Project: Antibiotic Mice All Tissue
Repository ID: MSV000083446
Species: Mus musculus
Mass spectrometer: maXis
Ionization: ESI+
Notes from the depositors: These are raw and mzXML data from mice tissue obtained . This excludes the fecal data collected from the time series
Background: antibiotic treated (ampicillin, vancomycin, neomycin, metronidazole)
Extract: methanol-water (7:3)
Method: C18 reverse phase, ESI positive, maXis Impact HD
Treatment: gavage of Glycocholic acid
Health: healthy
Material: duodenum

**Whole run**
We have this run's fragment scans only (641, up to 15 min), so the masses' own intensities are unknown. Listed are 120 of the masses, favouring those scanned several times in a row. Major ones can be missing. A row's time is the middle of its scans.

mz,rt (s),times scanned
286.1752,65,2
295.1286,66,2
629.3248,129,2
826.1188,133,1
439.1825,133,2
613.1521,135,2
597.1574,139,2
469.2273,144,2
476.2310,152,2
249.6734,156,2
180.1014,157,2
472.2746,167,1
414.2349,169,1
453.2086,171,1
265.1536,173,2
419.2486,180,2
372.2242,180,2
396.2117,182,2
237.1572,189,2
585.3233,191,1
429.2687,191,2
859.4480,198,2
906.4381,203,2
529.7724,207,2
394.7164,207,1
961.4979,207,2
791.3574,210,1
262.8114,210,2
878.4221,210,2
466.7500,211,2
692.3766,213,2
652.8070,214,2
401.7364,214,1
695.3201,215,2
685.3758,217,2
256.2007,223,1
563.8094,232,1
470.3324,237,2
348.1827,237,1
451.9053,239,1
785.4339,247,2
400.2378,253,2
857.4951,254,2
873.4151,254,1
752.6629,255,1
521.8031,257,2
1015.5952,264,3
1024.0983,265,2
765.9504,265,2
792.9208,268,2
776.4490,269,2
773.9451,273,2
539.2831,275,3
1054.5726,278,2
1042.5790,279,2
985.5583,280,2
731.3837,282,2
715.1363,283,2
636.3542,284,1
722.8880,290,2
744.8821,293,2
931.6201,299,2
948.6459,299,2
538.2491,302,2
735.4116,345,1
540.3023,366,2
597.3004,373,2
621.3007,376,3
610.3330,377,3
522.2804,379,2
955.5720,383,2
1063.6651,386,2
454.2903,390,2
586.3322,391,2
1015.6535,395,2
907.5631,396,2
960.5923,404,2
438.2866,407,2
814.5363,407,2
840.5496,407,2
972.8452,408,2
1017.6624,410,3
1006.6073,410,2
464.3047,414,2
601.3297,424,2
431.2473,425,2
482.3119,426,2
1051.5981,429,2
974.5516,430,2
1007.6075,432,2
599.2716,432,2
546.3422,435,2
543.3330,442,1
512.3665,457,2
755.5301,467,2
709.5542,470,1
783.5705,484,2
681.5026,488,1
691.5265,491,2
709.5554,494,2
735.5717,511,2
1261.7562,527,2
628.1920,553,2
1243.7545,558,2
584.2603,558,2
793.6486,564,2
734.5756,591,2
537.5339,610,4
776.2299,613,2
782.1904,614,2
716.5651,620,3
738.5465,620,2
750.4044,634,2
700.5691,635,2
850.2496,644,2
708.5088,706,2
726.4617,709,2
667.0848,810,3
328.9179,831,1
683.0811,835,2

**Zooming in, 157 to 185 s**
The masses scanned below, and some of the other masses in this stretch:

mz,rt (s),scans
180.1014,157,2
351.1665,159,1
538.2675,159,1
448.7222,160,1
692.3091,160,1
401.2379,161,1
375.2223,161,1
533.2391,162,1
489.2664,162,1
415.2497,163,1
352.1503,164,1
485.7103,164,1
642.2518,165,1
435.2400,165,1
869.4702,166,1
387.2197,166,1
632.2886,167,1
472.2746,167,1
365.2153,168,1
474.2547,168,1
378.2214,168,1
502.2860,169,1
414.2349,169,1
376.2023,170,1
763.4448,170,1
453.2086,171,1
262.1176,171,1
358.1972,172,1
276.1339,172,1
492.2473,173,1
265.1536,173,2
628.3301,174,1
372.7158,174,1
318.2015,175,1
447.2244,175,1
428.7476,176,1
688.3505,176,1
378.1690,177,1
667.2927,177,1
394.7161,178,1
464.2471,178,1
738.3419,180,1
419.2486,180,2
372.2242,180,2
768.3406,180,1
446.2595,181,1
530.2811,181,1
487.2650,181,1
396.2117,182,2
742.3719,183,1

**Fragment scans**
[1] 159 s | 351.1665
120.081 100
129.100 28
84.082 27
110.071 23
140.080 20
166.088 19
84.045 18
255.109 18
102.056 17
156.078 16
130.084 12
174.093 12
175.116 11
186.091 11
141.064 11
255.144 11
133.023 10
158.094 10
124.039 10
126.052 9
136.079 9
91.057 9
Fragments with one fitting formula: 120.081 C8H10N+, 102.056 C4H8NO2+, 84.045 C4H6NO+. Often a marker: 120.081 (phenylalanine immonium), 84.045 (glutamate or glutamine fragment); isomers are possible.

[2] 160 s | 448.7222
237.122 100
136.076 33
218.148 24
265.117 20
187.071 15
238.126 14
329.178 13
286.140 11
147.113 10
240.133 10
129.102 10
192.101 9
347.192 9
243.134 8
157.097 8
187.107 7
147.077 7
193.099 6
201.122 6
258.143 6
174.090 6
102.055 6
Fragments with one fitting formula: 136.076 C8H10NO+, 102.055 C4H8NO2+. Often a marker: 136.076 (tyrosine immonium); isomers are possible.

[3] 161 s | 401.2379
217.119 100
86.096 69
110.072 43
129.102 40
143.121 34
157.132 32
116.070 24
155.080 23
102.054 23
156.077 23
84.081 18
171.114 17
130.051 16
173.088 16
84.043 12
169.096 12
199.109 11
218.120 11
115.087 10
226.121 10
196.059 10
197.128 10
Ion formula probably C18H33N4O6+. This spectrum alone may not be enough to confirm it.
Assigned peaks: 84.043 C4H6NO+; 84.081 C5H10N+; 86.096 C5H12N+; 102.054 C4H8NO2+; 110.072 C5H8N3+; 115.087 C5H11N2O+; 116.070 C5H10NO2+; 129.102 C6H13N2O+; 155.080 C7H11N2O2+; 156.077 C6H10N3O2+; 157.132 C8H17N2O+; 169.096 C8H13N2O2+; 196.059 C9H10NO4+; 197.128 C10H17N2O2+; 217.119 C9H17N2O4+; 226.121 C15H16NO+

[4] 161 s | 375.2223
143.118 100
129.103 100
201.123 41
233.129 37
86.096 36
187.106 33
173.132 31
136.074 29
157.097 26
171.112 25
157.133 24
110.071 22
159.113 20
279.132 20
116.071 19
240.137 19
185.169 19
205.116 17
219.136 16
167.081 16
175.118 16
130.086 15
Fragments with one fitting formula: 173.132 C13H17+, 129.103 C6H13N2O+, 116.071 C5H10NO2+, 86.096 C5H12N+. Often a marker: 86.096 (leucine or isoleucine immonium); isomers are possible. Tentative formulas, best first: C16H31N4O6+ 0.08.

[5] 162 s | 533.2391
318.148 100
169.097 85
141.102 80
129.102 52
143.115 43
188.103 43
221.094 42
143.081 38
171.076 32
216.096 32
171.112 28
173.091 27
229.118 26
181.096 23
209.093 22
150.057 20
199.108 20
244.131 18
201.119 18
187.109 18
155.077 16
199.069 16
Unknown.

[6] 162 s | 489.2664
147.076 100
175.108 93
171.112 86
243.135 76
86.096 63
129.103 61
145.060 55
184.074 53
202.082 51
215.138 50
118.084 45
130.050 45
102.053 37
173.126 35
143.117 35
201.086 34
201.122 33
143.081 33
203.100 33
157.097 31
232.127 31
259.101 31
Fragments with one fitting formula: 130.050 C5H8NO3+, 102.053 C4H8NO2+, 86.096 C5H12N+.

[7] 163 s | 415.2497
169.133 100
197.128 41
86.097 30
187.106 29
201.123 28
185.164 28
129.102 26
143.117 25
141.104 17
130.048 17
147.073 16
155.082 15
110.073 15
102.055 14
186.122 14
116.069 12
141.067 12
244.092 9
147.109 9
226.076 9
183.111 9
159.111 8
Fragments with one fitting formula: 116.069 C5H10NO2+, 102.055 C4H8NO2+, 86.097 C5H12N+. Often a marker: 86.097 (leucine or isoleucine immonium); isomers are possible.

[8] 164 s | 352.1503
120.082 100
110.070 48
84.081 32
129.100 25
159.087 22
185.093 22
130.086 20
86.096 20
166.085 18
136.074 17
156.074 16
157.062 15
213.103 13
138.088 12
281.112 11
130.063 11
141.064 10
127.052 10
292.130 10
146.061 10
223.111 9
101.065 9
Likely formula C16H21N3O6 ([M+H]+, ion C16H22N3O6+). This scan alone may not settle the call.
Assigned peaks: 84.081 C5H10N+; 86.096 C5H12N+; 110.070 C5H8N3+; 120.082 C8H10N+; 129.100 C6H13N2O+; 130.086 C6H12NO2+; 136.074 C8H10NO+; 141.064 C6H9N2O2+; 166.085 C9H12NO2+; 213.103 C13H13N2O+; 281.112 C13H17N2O5+ (loss of C3H5NO)
Structure candidates for C16H21N3O6 [M+H]+, most likely first: Glu-Gly-Phe, NC(CCC(=O)O)C(=O)NCC(=O)NC(Cc1ccccc1)C(=O)O, p=19%; Gly-Glu-Phe, NCC(=O)NC(CCC(=O)O)C(=O)NC(Cc1ccccc1)C(=O)O, p=9%; Glu-Phe-Gly, NC(CCC(=O)O)C(=O)NC(Cc1ccccc1)C(=O)NCC(=O)O, p=4%; none of these, p=68%

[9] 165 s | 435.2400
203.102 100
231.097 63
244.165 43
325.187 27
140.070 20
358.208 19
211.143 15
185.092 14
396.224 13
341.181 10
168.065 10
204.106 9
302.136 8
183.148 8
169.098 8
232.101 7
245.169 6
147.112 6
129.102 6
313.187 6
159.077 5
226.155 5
Probably not a sample metabolite as such: magnesium adduct ion, MgC15H38N3O8Na+.

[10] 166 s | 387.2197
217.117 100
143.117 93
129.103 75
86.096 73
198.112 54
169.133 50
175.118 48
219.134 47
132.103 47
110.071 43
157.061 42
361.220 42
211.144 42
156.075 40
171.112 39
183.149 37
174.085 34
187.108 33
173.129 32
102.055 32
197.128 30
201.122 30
Fragments with one fitting formula: 132.103 C6H14NO2+, 129.103 C6H13N2O+, 102.055 C4H8NO2+, 86.096 C5H12N+. Often a marker: 86.096 (leucine or isoleucine immonium); isomers are possible.

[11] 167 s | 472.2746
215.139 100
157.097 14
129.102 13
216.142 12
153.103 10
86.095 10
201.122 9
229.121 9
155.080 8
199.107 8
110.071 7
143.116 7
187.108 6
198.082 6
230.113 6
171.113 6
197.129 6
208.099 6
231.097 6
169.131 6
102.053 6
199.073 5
Fragments with one fitting formula: 102.053 C4H8NO2+, 86.095 C5H12N+.

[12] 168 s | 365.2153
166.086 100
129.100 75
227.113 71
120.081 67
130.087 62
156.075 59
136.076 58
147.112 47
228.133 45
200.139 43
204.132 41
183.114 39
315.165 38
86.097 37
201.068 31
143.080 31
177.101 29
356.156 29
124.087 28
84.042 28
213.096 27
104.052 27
Fragments with one fitting formula: 136.076 C8H10NO+, 120.081 C8H10N+, 86.097 C5H12N+. Often a marker: 136.076 (tyrosine immonium), 120.081 (phenylalanine immonium), 86.097 (leucine or isoleucine immonium); isomers are possible.

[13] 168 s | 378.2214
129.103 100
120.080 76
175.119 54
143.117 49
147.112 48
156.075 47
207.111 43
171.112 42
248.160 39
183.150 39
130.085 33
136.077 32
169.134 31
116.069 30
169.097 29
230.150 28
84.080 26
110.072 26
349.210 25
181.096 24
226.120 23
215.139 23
Fragments with one fitting formula: 169.134 C9H17N2O+, 129.103 C6H13N2O+, 120.080 C8H10N+, 116.069 C5H10NO2+, 84.080 C5H10N+. Often a marker: 120.080 (phenylalanine immonium), 84.080 (lysine or pipecolate immonium); isomers are possible. Tentative formulas, best first: C16H32N3O7+ 0.18.

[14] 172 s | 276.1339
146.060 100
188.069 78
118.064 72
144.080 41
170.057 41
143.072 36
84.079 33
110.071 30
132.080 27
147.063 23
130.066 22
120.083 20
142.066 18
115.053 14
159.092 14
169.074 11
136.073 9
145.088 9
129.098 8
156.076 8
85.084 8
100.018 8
Tentatively Alanyl-tryptophan, CC(N)C(=O)NC(Cc1c[nH]c2ccccc12)C(=O)O or a related isomer (C14H17N3O3, [M+H]+). Class: Carboxylic acids and derivatives.
Assigned peaks: 110.071 C5H8N3+; 115.053 C9H7+; 118.064 C8H8N+; 130.066 C9H8N+; 132.080 C9H10N+; 144.080 C10H10N+; 146.060 C9H8NO+; 156.076 C6H10N3O2+; 169.074 C11H9N2+; 188.069 C11H10NO2+ (loss of C3H8N2O)

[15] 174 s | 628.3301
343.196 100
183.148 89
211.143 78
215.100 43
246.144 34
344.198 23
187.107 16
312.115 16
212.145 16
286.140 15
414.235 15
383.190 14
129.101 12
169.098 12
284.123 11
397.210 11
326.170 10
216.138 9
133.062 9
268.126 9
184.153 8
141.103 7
Likely formula C27H45N7O10 ([M+H]+, ion C27H46N7O10+).
Assigned peaks: 129.101 C6H13N2O+; 141.103 C7H13N2O+; 169.098 C8H13N2O2+; 183.148 C10H19N2O+; 187.107 C8H15N2O3+; 211.143 C11H19N2O2+; 215.100 C9H15N2O4+; 216.138 C14H18NO+

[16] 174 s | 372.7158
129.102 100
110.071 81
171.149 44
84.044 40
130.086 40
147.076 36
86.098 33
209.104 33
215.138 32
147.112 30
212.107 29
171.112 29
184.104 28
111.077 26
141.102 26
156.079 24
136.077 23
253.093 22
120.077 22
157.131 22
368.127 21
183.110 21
Fragments with one fitting formula: 171.149 C9H19N2O+, 129.102 C6H13N2O+, 84.044 C4H6NO+. Often a marker: 84.044 (glutamate or glutamine fragment); isomers are possible.

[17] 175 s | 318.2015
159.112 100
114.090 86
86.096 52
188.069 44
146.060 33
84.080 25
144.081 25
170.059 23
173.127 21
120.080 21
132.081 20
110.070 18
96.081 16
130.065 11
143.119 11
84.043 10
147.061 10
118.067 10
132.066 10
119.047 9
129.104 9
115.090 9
Likely formula C14H27N3O5 ([M+H]+, ion C14H28N3O5+).
Assigned peaks: 84.043 C4H6NO+; 84.080 C5H10N+; 86.096 C5H12N+; 96.081 C6H10N+; 110.070 C5H8N3+; 114.090 C6H12NO+; 120.080 C8H10N+; 130.065 C9H8N+; 132.066 C5H10NO3+; 132.081 C9H10N+; 144.081 C10H10N+; 146.060 C9H8NO+; 159.112 C7H15N2O2+; 170.059 C11H8NO+; 173.127 C8H17N2O2+

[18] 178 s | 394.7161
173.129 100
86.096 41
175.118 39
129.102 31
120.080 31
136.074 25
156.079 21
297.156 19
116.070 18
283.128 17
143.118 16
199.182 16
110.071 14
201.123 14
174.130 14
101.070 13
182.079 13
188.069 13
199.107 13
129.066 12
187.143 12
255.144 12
Fragments with one fitting formula: 120.080 C8H10N+, 116.070 C5H10NO2+, 101.070 C4H9N2O+, 86.096 C5H12N+. Often a marker: 120.080 (phenylalanine immonium), 86.096 (leucine or isoleucine immonium); isomers are possible.

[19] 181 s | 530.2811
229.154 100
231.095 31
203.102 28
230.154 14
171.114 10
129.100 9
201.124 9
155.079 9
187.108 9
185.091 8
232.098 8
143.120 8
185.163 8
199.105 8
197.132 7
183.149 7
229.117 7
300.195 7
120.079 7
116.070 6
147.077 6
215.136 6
Likely formula C23H39N5O9 ([M+H]+, ion C23H40N5O9+). Class: Polypeptides.
Assigned peaks: 116.070 C5H10NO2+; 120.079 C8H10N+; 147.077 C5H11N2O3+; 183.149 C10H19N2O+; 185.091 C8H13N2O3+; 185.163 C10H21N2O+; 187.108 C8H15N2O3+; 197.132 C15H17+; 201.124 C9H17N2O3+; 203.102 C8H15N2O4+; 229.117 C10H17N2O4+; 229.154 C11H21N2O3+; 231.095 C9H15N2O5+; 300.195 C19H26NO2+

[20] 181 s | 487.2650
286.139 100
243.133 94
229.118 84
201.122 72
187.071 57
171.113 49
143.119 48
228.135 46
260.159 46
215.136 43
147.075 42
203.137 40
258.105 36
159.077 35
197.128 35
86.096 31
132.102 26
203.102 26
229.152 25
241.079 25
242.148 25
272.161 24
Fragments with one fitting formula: 86.096 C5H12N+. Often a marker: 86.096 (leucine or isoleucine immonium); isomers are possible.

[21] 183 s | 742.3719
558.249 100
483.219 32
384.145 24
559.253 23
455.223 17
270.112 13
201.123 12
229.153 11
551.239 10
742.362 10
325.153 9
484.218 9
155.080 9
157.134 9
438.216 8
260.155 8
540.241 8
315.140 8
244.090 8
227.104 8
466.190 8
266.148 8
Fragments with one fitting formula: 157.134 C8H17N2O+. Tentative formulas, best first: C31H52N9O12+ 0.13.

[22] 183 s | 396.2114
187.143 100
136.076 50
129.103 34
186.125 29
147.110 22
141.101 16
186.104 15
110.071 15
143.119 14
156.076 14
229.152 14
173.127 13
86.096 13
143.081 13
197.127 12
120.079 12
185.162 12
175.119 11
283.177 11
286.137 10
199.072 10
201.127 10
Likely formula C19H29N3O6 ([M+H]+, ion C19H30N3O6+). Class: Polypeptides. This scan alone may not settle the call.
Assigned peaks: 86.096 C5H12N+; 110.071 C5H8N3+; 120.079 C8H10N+; 136.076 C8H10NO+; 141.101 C7H13N2O+; 143.081 C6H11N2O2+; 156.076 C6H10N3O2+; 173.127 C8H17N2O2+; 187.143 C9H19N2O2+; 197.127 C10H17N2O2+; 199.072 C8H11N2O4+; 201.127 C14H17O+; 229.152 C11H21N2O3+; 286.137 C12H20N3O5+
Structure candidates for C19H29N3O6 [M+H]+, most likely first: Thr-Ile-Tyr, CCC(C)C(NC(=O)C(N)C(C)O)C(=O)NC(Cc1ccc(O)cc1)C(=O)O, p=7%; Thr-Leu-Tyr, CC(C)CC(NC(=O)C(N)C(C)O)C(=O)NC(Cc1ccc(O)cc1)C(=O)O, p=7%; none of these, p=86%

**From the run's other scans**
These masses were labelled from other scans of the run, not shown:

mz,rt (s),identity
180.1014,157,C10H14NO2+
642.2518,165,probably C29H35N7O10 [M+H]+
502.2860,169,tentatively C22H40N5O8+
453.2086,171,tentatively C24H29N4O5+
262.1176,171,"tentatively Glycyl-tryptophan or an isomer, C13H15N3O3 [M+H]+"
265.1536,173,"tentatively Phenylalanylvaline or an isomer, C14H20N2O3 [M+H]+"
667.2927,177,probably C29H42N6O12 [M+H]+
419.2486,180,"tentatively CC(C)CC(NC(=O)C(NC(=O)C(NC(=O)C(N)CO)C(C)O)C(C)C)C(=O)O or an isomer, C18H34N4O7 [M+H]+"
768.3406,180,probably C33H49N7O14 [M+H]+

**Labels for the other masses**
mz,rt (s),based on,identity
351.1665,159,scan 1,unknown
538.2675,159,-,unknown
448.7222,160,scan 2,unknown
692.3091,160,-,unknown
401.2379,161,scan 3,tentatively C18H33N4O6+
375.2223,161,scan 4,unknown
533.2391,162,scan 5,unknown
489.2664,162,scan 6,unknown
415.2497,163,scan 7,unknown
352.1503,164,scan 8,probably C16H21N3O6 [M+H]+
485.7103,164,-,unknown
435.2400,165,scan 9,probably a magnesium adduct ion
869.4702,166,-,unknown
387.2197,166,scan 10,unknown
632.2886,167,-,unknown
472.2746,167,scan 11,unknown
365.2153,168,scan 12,unknown
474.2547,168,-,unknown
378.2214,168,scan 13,unknown
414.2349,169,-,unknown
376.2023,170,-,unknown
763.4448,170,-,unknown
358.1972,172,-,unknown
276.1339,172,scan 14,"tentatively Alanyl-tryptophan or an isomer, C14H17N3O3 [M+H]+"
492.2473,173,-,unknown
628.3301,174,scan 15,probably C27H45N7O10 [M+H]+
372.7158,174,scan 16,unknown
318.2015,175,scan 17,probably C14H27N3O5 [M+H]+
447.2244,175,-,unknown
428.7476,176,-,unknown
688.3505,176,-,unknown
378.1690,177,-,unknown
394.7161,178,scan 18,unknown
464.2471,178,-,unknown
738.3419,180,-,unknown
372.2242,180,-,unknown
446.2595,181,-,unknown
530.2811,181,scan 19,probably C23H39N5O9 [M+H]+
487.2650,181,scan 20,unknown
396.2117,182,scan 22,probably C19H29N3O6 [M+H]+
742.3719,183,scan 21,unknown